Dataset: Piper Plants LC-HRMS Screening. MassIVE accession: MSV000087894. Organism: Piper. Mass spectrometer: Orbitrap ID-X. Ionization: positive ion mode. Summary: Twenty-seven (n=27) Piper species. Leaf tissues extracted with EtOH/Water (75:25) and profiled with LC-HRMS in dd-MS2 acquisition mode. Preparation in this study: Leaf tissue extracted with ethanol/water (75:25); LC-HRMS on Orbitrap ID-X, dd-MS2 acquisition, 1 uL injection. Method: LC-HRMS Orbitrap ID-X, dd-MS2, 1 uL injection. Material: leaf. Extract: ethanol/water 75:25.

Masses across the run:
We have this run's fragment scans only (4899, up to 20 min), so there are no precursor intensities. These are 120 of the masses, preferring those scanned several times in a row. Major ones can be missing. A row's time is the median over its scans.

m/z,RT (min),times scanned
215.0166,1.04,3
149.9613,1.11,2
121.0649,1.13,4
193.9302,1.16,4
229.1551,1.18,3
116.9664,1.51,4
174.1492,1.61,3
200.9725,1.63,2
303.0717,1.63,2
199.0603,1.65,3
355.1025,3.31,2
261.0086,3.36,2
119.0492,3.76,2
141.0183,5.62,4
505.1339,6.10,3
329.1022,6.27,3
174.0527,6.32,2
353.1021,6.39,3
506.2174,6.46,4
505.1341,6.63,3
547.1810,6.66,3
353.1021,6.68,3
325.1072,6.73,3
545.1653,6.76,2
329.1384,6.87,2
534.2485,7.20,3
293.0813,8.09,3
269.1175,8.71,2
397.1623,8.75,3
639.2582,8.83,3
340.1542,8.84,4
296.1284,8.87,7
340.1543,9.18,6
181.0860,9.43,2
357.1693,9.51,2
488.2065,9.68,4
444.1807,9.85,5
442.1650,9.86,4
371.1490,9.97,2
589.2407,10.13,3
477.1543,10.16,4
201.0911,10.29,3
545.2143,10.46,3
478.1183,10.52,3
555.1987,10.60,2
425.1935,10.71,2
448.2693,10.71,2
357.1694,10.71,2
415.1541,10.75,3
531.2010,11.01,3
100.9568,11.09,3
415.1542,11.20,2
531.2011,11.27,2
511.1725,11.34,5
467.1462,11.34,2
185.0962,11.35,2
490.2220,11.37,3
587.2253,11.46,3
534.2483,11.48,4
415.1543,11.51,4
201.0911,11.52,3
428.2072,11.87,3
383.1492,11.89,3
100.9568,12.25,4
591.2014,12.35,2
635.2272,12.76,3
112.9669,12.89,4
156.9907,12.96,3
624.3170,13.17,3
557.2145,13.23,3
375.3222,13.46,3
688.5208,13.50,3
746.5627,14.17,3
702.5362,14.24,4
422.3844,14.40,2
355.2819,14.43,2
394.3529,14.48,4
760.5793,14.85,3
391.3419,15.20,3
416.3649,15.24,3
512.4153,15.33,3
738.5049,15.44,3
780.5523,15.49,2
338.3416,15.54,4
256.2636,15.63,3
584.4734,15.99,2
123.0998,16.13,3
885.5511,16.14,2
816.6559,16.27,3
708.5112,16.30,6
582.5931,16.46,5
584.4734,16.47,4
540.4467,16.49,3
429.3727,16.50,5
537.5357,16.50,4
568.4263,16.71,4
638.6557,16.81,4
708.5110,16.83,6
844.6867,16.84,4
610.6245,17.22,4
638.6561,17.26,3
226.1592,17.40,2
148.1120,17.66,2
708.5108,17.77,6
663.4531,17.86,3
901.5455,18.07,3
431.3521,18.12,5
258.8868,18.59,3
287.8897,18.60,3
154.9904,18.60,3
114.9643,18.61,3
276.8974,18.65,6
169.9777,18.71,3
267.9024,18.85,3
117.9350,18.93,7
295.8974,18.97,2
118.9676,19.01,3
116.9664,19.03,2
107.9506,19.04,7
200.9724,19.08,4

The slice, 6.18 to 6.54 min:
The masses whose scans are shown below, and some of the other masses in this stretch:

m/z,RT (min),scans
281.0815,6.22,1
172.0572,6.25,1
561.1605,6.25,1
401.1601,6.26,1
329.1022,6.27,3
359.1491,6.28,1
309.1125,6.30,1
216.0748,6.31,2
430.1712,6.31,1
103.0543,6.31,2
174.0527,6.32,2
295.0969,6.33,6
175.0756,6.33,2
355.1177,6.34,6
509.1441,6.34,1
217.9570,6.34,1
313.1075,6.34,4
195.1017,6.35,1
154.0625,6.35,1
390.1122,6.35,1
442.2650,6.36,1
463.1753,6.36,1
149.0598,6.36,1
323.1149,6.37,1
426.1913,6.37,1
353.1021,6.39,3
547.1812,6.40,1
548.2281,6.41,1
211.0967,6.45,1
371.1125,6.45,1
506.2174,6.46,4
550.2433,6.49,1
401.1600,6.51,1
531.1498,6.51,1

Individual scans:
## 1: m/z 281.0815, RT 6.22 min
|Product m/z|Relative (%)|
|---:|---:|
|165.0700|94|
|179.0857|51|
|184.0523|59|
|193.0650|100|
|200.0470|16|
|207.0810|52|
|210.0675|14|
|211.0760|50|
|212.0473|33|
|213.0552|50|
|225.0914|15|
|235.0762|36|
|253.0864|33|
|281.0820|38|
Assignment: Likely formula C17H12O4 ([M+H]+, ion C17H13O4+). Confidence 0.87.
Peaks: 281.0820: precursor; 253.0864: C16H13O3+ loss of CO; 225.0914: C15H13O2+ loss of C2O2; 213.0552: C13H9O3+ loss of C4H4O; 212.0473: C13H8O3+•; 211.0760: C14H11O2+ loss of C3H2O2; 210.0675: C14H10O2+•; 207.0810: C15H11O+ loss of C2H2O3; 200.0470: C12H8O3+•; 193.0650: C14H9O+ loss of C3H4O3; 184.0523: C12H8O2+•; 179.0857: C14H11+ loss of C3H2O4; 165.0700: C13H9+ loss of C4H4O4

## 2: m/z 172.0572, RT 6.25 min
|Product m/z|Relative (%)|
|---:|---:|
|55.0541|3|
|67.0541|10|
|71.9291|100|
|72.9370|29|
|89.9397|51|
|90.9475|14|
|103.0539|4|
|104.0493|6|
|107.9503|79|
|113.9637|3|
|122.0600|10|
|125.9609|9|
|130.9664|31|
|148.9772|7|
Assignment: No confident match or formula.

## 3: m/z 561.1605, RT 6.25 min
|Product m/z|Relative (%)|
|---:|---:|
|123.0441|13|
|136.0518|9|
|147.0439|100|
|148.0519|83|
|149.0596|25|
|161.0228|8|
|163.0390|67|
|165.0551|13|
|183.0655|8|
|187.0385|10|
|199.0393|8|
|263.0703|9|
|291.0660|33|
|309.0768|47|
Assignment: Likely formula C27H28O13 ([M+H]+, ion C27H29O13+). Confidence 0.77.
Peaks: 263.0703: C17H11O3+; 199.0393: C12H7O3+; 187.0385: C11H7O3+; 183.0655: C9H11O4+; 165.0551: C9H9O3+; 163.0390: C9H7O3+; 161.0228: C9H5O3+; 149.0596: C9H9O2+; 148.0519: C9H8O2+•; 147.0439: C9H7O2+; 123.0441: C7H7O2+

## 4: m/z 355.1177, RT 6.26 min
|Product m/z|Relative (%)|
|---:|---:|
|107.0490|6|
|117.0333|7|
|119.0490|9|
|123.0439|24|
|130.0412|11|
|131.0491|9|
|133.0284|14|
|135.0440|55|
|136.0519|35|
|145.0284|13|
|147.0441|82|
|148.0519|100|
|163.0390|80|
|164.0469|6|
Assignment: Likely formula C20H18O6 ([M+H]+, ion C20H19O6+). Confidence 0.79.
Peaks: 163.0390: C9H7O3+ loss of C11H12O3; 148.0519: C9H8O2+•; 147.0441: C9H7O2+; 145.0284: C9H5O2+; 136.0519: C8H8O2+•; 135.0440: C8H7O2+; 133.0284: C8H5O2+; 131.0491: C9H7O+; 130.0412: C9H6O+•; 123.0439: C7H7O2+; 119.0490: C8H7O+; 117.0333: C8H5O+; 107.0490: C7H7O+

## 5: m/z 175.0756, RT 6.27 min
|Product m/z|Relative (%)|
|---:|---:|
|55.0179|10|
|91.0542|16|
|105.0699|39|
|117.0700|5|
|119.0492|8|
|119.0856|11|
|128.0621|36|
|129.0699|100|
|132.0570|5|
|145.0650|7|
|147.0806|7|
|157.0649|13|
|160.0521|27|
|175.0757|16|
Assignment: Composition C11H11O2+; not identified further. Confidence 1.00.
Peaks: 175.0757: precursor; 160.0521: C10H8O2+•; 157.0649: C11H9O+ loss of H2O; 147.0806: C10H11O+ loss of CO; 145.0650: C10H9O+ loss of CH2O; 129.0699: C10H9+ loss of CH2O2; 128.0621: C10H8+•; 119.0856: C9H11+ loss of C2O2; 119.0492: C8H7O+ loss of C3H4O; 117.0700: C9H9+ loss of C2H2O2; 105.0699: C8H9+ loss of C3H2O2; 91.0542: C7H7+ loss of C4H4O2; 55.0179: C3H3O+ loss of C8H8O

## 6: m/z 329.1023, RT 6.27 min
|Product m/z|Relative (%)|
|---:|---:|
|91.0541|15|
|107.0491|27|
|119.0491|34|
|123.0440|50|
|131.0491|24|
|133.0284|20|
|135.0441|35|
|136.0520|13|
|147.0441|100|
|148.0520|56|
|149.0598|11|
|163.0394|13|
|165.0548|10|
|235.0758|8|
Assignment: Composition C18H17O6+; not identified further. Confidence 1.00.
Peaks: 235.0758: C16H11O2+ loss of C2H6O4; 165.0548: C9H9O3+ loss of C9H8O3; 163.0394: C9H7O3+ loss of C9H10O3; 149.0598: C9H9O2+ loss of C9H8O4; 148.0520: C9H8O2+•; 147.0441: C9H7O2+ loss of C9H10O4; 136.0520: C8H8O2+•; 135.0441: C8H7O2+ loss of C10H10O4; 133.0284: C8H5O2+ loss of C10H12O4; 131.0491: C9H7O+ loss of C9H10O5; 123.0440: C7H7O2+; 119.0491: C8H7O+; 107.0491: C7H7O+; 91.0541: C7H7+

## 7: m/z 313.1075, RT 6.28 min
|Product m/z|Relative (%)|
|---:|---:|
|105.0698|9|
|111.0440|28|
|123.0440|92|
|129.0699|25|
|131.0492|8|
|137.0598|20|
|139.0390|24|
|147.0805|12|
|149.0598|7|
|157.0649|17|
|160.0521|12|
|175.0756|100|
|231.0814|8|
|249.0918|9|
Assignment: Composition C18H17O5+; not identified further. Confidence 0.99.
Peaks: 175.0756: C11H11O2+ loss of C7H6O3; 160.0521: C10H8O2+•; 157.0649: C11H9O+ loss of C7H8O4; 149.0598: C9H9O2+ loss of C9H8O3; 147.0805: C10H11O+ loss of C8H6O4; 139.0390: C7H7O3+ loss of C11H10O2; 137.0598: C8H9O2+ loss of C10H8O3; 131.0492: C9H7O+ loss of C9H10O4; 129.0699: C10H9+ loss of C8H8O5; 123.0440: C7H7O2+ loss of C11H10O3; 111.0440: C6H7O2+; 105.0698: C8H9+

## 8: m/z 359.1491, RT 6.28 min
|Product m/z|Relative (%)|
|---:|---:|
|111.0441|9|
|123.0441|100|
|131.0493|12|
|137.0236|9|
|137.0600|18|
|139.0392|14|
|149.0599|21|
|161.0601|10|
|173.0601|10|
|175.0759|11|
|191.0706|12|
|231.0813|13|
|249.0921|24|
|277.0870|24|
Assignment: Composition C20H23O6+; not identified further. Confidence 1.00.
Peaks: 191.0706: C11H11O3+ loss of C9H12O3; 175.0759: C11H11O2+ loss of C9H12O4; 173.0601: C11H9O2+ loss of C9H14O4; 161.0601: C10H9O2+ loss of C10H14O4; 149.0599: C9H9O2+; 139.0392: C7H7O3+; 137.0600: C8H9O2+; 137.0236: C7H5O3+; 131.0493: C9H7O+; 123.0441: C7H7O2+; 111.0441: C6H7O2+

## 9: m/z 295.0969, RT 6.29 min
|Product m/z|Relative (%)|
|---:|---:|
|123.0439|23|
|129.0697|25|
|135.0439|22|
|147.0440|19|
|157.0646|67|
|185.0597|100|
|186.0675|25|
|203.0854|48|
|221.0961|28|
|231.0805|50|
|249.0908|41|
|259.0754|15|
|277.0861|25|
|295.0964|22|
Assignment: Composition C18H15O4+; not identified further. Confidence 1.00.
Peaks: 295.0964: precursor; 277.0861: C18H13O3+ loss of H2O; 259.0754: C18H11O2+ loss of 2 H2O; 249.0908: C17H13O2+ loss of CH2O2; 231.0805: C17H11O+ loss of CH2O2 + H2O; 221.0961: C16H13O+ loss of C2H2O3; 203.0854: C16H11+ loss of C2H4O4; 186.0675: C12H10O2+•; 185.0597: C12H9O2+ loss of C6H6O2; 157.0646: C11H9O+ loss of C7H6O3; 147.0440: C9H7O2+ loss of C9H8O2; 135.0439: C8H7O2+ loss of C10H8O2; 129.0697: C10H9+ loss of C8H6O4; 123.0439: C7H7O2+ loss of C11H8O2

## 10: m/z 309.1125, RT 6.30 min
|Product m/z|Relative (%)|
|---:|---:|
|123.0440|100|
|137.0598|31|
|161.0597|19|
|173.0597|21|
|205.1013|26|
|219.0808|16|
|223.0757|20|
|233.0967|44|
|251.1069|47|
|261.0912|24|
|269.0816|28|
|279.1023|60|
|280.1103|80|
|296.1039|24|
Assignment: Composition C19H17O4+; not identified further. Confidence 0.98.
Peaks: 296.1039: C18H16O4+•; 261.0912: C18H13O2+ loss of CH4O2; 251.1069: C17H15O2+ loss of C2H2O2; 233.0967: C17H13O+ loss of C2H4O3; 223.0757: C15H11O2+ loss of C4H6O2; 219.0808: C16H11O+ loss of C3H6O3; 205.1013: C16H13+ loss of C3H4O4; 173.0597: C11H9O2+ loss of C8H8O2; 161.0597: C10H9O2+ loss of C9H8O2; 137.0598: C8H9O2+ loss of C11H8O2; 123.0440: C7H7O2+ loss of C12H10O2

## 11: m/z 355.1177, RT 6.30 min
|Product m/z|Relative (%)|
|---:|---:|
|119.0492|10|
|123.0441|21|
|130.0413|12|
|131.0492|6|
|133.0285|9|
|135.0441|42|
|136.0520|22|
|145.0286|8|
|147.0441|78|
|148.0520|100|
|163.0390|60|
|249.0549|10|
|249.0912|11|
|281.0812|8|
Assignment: Likely formula C20H18O6 ([M+H]+, ion C20H19O6+). Confidence 0.79.
Peaks: 281.0812: C17H13O4+ loss of C3H6O2; 249.0912: C17H13O2+ loss of C3H6O4; 249.0549: C16H9O3+ loss of C4H10O3; 163.0390: C9H7O3+ loss of C11H12O3; 148.0520: C9H8O2+•; 147.0441: C9H7O2+; 145.0286: C9H5O2+; 136.0520: C8H8O2+•; 135.0441: C8H7O2+; 133.0285: C8H5O2+; 131.0492: C9H7O+; 130.0413: C9H6O+•; 123.0441: C7H7O2+; 119.0492: C8H7O+

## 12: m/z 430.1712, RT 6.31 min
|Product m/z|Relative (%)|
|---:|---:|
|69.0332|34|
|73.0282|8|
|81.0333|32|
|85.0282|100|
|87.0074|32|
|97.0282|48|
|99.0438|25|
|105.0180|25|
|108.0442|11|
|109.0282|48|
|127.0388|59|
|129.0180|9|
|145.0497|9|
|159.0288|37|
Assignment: Likely formula C19H24O10 ([M+NH4]+, ion C19H28NO10+). Confidence 0.96.
Peaks: 159.0288: C6H7O5+; 145.0497: C6H9O4+; 129.0180: C5H5O4+; 127.0388: C6H7O3+; 109.0282: C6H5O2+; 105.0180: C3H5O4+; 99.0438: C5H7O2+; 97.0282: C5H5O2+; 87.0074: C3H3O3+; 85.0282: C4H5O2+; 81.0333: C5H5O+; 73.0282: C3H5O2+; 69.0332: C4H5O+
Chance of each structure for C19H24O10 [M+NH4]+: C=CCc1ccc(OC2OC(COC(=O)CC(=O)O)C(O)C(O)C2O)c(OC)c1, p=0.26; not listed, p=0.74

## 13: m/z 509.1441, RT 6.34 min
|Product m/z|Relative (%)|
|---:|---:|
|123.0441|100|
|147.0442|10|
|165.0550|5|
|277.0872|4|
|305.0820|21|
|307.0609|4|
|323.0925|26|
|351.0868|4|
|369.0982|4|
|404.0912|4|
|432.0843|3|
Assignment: Ion formula probably C27H25O10+. Confidence 0.58.
Peaks: 307.0609: C18H11O5+; 165.0550: C9H9O3+; 147.0442: C9H7O2+; 123.0441: C7H7O2+
Chance of each structure for C27H24O10 [M+H]+: COc1cc(C2CC(=O)Oc3cc(O)c4c(c32)OC(c2ccc(O)c(O)c2)C(O)C4)ccc1OC(C)=O, p=0.14; not listed, p=0.86

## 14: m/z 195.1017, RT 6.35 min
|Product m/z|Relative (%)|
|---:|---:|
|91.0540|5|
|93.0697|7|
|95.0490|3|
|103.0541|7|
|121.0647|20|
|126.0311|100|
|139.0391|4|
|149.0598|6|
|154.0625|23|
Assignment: Composition C11H15O3+; not identified further. Confidence 1.00.
Peaks: 154.0625: C8H10O3+•; 149.0598: C9H9O2+ loss of C2H6O; 139.0391: C7H7O3+ loss of C4H8; 126.0311: C6H6O3+•; 121.0647: C8H9O+ loss of C3H6O2; 103.0541: C8H7+ loss of C3H8O3; 93.0697: C7H9+ loss of C4H6O3; 91.0540: C7H7+ loss of C4H8O3

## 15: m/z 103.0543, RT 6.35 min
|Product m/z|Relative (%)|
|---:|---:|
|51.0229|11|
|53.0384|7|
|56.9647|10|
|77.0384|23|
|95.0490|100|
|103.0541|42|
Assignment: Composition C8H7+; not identified further. Some main peaks are unassigned, so the spectrum may be mixed.

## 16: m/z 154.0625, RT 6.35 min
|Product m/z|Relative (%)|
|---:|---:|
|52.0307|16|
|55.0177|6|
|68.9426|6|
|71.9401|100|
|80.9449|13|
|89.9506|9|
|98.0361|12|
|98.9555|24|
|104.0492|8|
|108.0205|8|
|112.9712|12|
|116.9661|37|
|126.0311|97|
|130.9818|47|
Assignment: Neutral losses: C2H4 to 126.0311. By mass alone: 104.0492 C7H6N+, 55.0177 C3H3O+.

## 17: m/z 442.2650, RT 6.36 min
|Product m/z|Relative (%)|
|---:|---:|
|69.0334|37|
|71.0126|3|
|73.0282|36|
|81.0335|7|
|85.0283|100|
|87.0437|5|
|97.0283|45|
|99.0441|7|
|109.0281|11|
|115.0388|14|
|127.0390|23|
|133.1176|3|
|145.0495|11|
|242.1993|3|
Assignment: [M+NH4]+ of C19H36O10. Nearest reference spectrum 2-octoxy-6-[[(2S,3R,4S,5R)-3,4,5-trihydroxyoxan-2-yl]oxymethyl]oxane-3,4,5-triol, CCCCCCCCOC1OC(COC2OCC(O)C(O)C2O)C(O)C(O)C1O; the fit is partial, so an isomer is as likely.
Peaks: 145.0495: C6H9O4+; 127.0390: C6H7O3+; 115.0388: C5H7O3+; 109.0281: C6H5O2+; 99.0441: C5H7O2+; 97.0283: C5H5O2+; 87.0437: C4H7O2+; 85.0283: C4H5O2+; 81.0335: C5H5O+; 73.0282: C3H5O2+; 69.0334: C4H5O+

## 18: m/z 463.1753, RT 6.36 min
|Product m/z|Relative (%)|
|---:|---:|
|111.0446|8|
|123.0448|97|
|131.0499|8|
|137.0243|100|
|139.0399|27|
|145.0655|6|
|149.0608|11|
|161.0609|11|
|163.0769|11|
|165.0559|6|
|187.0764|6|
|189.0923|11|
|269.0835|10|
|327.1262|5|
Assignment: Ion formula probably C27H27O7+. Another ion of the same compound would help confirm this.

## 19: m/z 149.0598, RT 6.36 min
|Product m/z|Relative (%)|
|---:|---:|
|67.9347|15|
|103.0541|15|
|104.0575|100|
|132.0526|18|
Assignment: Ion formula probably C9H9O2+. Possibly formed in the source. Some main peaks are unassigned, so the spectrum may be mixed.

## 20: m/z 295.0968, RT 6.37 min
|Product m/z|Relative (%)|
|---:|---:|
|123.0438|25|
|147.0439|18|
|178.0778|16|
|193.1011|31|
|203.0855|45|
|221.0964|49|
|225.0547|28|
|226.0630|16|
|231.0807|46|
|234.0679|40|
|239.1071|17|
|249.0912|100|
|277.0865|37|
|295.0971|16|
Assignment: Composition C18H15O4+; not identified further. Confidence 1.00.
Peaks: 295.0971: precursor; 277.0865: C18H13O3+ loss of H2O; 249.0912: C17H13O2+ loss of CH2O2; 239.1071: C16H15O2+ loss of C2O2; 234.0679: C16H10O2+•; 231.0807: C17H11O+ loss of CH2O2 + H2O; 226.0630: C14H10O3+•; 225.0547: C14H9O3+ loss of C4H6O; 221.0964: C16H13O+ loss of C2H2O3; 203.0855: C16H11+ loss of C2H4O4; 193.1011: C15H13+ loss of C3H2O4; 178.0778: C14H10+•; 147.0439: C9H7O2+ loss of C9H8O2; 123.0438: C7H7O2+ loss of C11H8O2

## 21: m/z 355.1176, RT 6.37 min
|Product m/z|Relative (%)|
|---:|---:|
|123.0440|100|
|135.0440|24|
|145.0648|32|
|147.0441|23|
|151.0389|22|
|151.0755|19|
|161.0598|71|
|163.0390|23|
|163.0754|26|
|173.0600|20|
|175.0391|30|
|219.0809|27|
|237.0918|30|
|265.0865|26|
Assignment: Likely formula C20H18O6 ([M+H]+, ion C20H19O6+). A better scan would help confirm this. Confidence 0.77.
Peaks: 265.0865: C17H13O3+ loss of C3H6O3; 219.0809: C16H11O+ loss of C4H8O5; 175.0391: C10H7O3+ loss of C10H12O3; 173.0600: C11H9O2+ loss of C9H10O4; 163.0754: C10H11O2+ loss of C10H8O4; 163.0390: C9H7O3+ loss of C11H12O3; 161.0598: C10H9O2+ loss of C10H10O4; 151.0755: C9H11O2+; 151.0389: C8H7O3+; 147.0441: C9H7O2+; 145.0648: C10H9O+; 135.0440: C8H7O2+; 123.0440: C7H7O2+

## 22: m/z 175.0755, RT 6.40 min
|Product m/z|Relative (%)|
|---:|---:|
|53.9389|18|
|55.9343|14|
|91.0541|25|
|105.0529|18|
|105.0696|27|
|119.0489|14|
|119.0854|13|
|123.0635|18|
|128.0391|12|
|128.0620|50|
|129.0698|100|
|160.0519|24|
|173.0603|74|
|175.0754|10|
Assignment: Composition C11H11O2+; not identified further. Confidence 1.00.
Peaks: 175.0754: precursor; 160.0519: C10H8O2+•; 129.0698: C10H9+ loss of CH2O2; 128.0620: C10H8+•; 119.0854: C9H11+ loss of C2O2; 119.0489: C8H7O+ loss of C3H4O; 105.0696: C8H9+ loss of C3H2O2; 91.0541: C7H7+ loss of C4H4O2

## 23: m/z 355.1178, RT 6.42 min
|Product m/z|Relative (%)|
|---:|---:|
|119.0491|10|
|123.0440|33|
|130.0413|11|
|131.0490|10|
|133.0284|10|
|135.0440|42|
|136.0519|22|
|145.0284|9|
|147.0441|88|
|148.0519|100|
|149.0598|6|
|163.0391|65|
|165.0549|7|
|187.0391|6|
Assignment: Likely formula C20H18O6 ([M+H]+, ion C20H19O6+). Confidence 0.79.
Peaks: 187.0391: C11H7O3+ loss of C9H12O3; 165.0549: C9H9O3+ loss of C11H10O3; 163.0391: C9H7O3+ loss of C11H12O3; 149.0598: C9H9O2+; 148.0519: C9H8O2+•; 147.0441: C9H7O2+; 145.0284: C9H5O2+; 136.0519: C8H8O2+•; 135.0440: C8H7O2+; 133.0284: C8H5O2+; 131.0490: C9H7O+; 130.0413: C9H6O+•; 123.0440: C7H7O2+; 119.0491: C8H7O+

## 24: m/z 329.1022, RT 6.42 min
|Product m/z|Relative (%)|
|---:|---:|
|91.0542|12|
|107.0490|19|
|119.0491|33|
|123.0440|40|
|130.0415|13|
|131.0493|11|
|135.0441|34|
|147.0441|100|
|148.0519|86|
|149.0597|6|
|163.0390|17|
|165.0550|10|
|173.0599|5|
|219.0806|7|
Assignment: Composition C18H17O6+; not identified further. Confidence 1.00.
Peaks: 219.0806: C16H11O+ loss of C2H6O5; 173.0599: C11H9O2+ loss of C7H8O4; 165.0550: C9H9O3+ loss of C9H8O3; 163.0390: C9H7O3+ loss of C9H10O3; 149.0597: C9H9O2+ loss of C9H8O4; 148.0519: C9H8O2+•; 147.0441: C9H7O2+ loss of C9H10O4; 135.0441: C8H7O2+ loss of C10H10O4; 131.0493: C9H7O+ loss of C9H10O5; 130.0415: C9H6O+•; 123.0440: C7H7O2+; 119.0491: C8H7O+; 107.0490: C7H7O+; 91.0542: C7H7+

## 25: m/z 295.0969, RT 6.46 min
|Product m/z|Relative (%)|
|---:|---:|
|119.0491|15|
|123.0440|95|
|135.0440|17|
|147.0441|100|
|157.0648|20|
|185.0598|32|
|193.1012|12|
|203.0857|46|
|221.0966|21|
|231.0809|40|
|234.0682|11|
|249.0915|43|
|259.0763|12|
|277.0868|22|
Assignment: Composition C18H15O4+; not identified further. Confidence 1.00.
Peaks: 249.0915: C17H13O2+ loss of CH2O2; 234.0682: C16H10O2+•; 231.0809: C17H11O+ loss of CH2O2 + H2O; 221.0966: C16H13O+ loss of C2H2O3; 203.0857: C16H11+ loss of C2H4O4; 193.1012: C15H13+ loss of C3H2O4; 185.0598: C12H9O2+ loss of C6H6O2; 157.0648: C11H9O+ loss of C7H6O3; 147.0441: C9H7O2+ loss of C9H8O2; 135.0440: C8H7O2+ loss of C10H8O2; 123.0440: C7H7O2+ loss of C11H8O2; 119.0491: C8H7O+ loss of C10H8O3

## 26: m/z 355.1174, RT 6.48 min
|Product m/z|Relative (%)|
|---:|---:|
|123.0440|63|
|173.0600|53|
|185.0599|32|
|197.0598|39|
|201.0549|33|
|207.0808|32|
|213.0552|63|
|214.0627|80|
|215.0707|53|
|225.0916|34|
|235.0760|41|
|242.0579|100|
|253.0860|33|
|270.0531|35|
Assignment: Likely formula C20H18O6 ([M+H]+, ion C20H19O6+). Confidence 0.84.
Peaks: 253.0860: C16H13O3+ loss of C4H6O3; 242.0579: C14H10O4+•; 235.0760: C16H11O2+ loss of C4H8O4; 225.0916: C15H13O2+ loss of C5H6O4; 215.0707: C13H11O3+ loss of C7H8O3; 214.0627: C13H10O3+•; 213.0552: C13H9O3+ loss of C7H10O3; 207.0808: C15H11O+ loss of C5H8O5; 201.0549: C12H9O3+ loss of C8H10O3; 197.0598: C13H9O2+ loss of C7H10O4; 185.0599: C12H9O2+ loss of C8H10O4; 173.0600: C11H9O2+ loss of C9H10O4; 123.0440: C7H7O2+

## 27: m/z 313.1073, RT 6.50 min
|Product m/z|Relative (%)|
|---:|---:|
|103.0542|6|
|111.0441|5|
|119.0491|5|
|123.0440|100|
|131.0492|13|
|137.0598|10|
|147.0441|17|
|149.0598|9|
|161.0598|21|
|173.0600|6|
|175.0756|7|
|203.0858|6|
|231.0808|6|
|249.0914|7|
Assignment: Composition C18H17O5+; not identified further. Confidence 0.99.
Peaks: 249.0914: C17H13O2+ loss of CH2O2 + H2O; 231.0808: C17H11O+; 203.0858: C16H11+ loss of C2H6O5; 175.0756: C11H11O2+ loss of C7H6O3; 173.0600: C11H9O2+ loss of C7H8O3; 161.0598: C10H9O2+ loss of C8H8O3; 149.0598: C9H9O2+ loss of C9H8O3; 147.0441: C9H7O2+ loss of C9H10O3; 137.0598: C8H9O2+ loss of C10H8O3; 131.0492: C9H7O+ loss of C9H10O4; 123.0440: C7H7O2+ loss of C11H10O3; 119.0491: C8H7O+ loss of C10H10O4; 111.0441: C6H7O2+; 103.0542: C8H7+

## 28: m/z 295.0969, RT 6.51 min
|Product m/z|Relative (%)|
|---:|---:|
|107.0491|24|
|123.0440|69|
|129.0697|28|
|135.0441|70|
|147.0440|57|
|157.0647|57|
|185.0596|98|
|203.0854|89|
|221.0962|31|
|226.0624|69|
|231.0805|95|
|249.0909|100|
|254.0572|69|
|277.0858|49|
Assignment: Composition C18H15O4+; not identified further. Confidence 1.00.
Peaks: 277.0858: C18H13O3+ loss of H2O; 254.0572: C15H10O4+•; 249.0909: C17H13O2+ loss of CH2O2; 231.0805: C17H11O+ loss of CH2O2 + H2O; 226.0624: C14H10O3+•; 221.0962: C16H13O+ loss of C2H2O3; 203.0854: C16H11+ loss of C2H4O4; 185.0596: C12H9O2+ loss of C6H6O2; 157.0647: C11H9O+ loss of C7H6O3; 147.0440: C9H7O2+ loss of C9H8O2; 135.0441: C8H7O2+ loss of C10H8O2; 129.0697: C10H9+ loss of C8H6O4; 123.0440: C7H7O2+ loss of C11H8O2; 107.0491: C7H7O+ loss of C11H8O3

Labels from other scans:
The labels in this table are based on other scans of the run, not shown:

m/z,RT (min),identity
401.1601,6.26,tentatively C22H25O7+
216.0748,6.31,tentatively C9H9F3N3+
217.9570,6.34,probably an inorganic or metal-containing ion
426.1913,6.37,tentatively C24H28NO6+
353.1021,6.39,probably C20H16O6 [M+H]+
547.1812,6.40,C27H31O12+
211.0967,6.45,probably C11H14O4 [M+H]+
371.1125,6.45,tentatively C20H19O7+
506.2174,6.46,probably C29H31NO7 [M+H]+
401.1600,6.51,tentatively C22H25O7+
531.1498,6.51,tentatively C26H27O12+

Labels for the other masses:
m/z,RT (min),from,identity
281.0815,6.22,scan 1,probably C17H12O4 [M+H]+
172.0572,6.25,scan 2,unknown
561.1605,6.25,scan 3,probably C27H28O13 [M+H]+
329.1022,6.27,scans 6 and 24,C18H17O6+
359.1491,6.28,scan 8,C20H23O6+
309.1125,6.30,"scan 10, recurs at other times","C19H17O4+ (perhaps background, or a peak's tail)"
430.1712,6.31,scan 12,probably C19H24O10 [M+NH4]+
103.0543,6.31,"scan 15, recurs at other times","probably C8H7+ (the spectrum may be mixed) (perhaps background, or a peak's tail)"
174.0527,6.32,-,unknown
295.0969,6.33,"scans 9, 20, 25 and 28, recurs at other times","C18H15O4+ (perhaps background, or a peak's tail)"
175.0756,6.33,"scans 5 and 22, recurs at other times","C11H11O2+ (perhaps background, or a peak's tail)"
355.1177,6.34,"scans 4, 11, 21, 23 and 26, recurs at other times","probably C20H18O6 [M+H]+ (perhaps background, or a peak's tail)"
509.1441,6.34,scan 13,tentatively C27H25O10+
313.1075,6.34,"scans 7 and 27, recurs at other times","C18H17O5+ (perhaps background, or a peak's tail)"
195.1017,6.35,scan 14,C11H15O3+
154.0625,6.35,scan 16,unknown
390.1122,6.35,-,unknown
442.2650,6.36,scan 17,"tentatively 2-octoxy-6-[[(2S,3R,4S,5R)-3,4,5-trihydroxyoxan-2-yl]oxymethyl]oxane-3,4,5-triol or an isomer, C19H36O10 [M+NH4]+"
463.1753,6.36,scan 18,tentatively C27H27O7+
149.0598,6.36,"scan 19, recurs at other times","tentatively C9H9O2+ (the spectrum may be mixed) (perhaps background, or a peak's tail)"
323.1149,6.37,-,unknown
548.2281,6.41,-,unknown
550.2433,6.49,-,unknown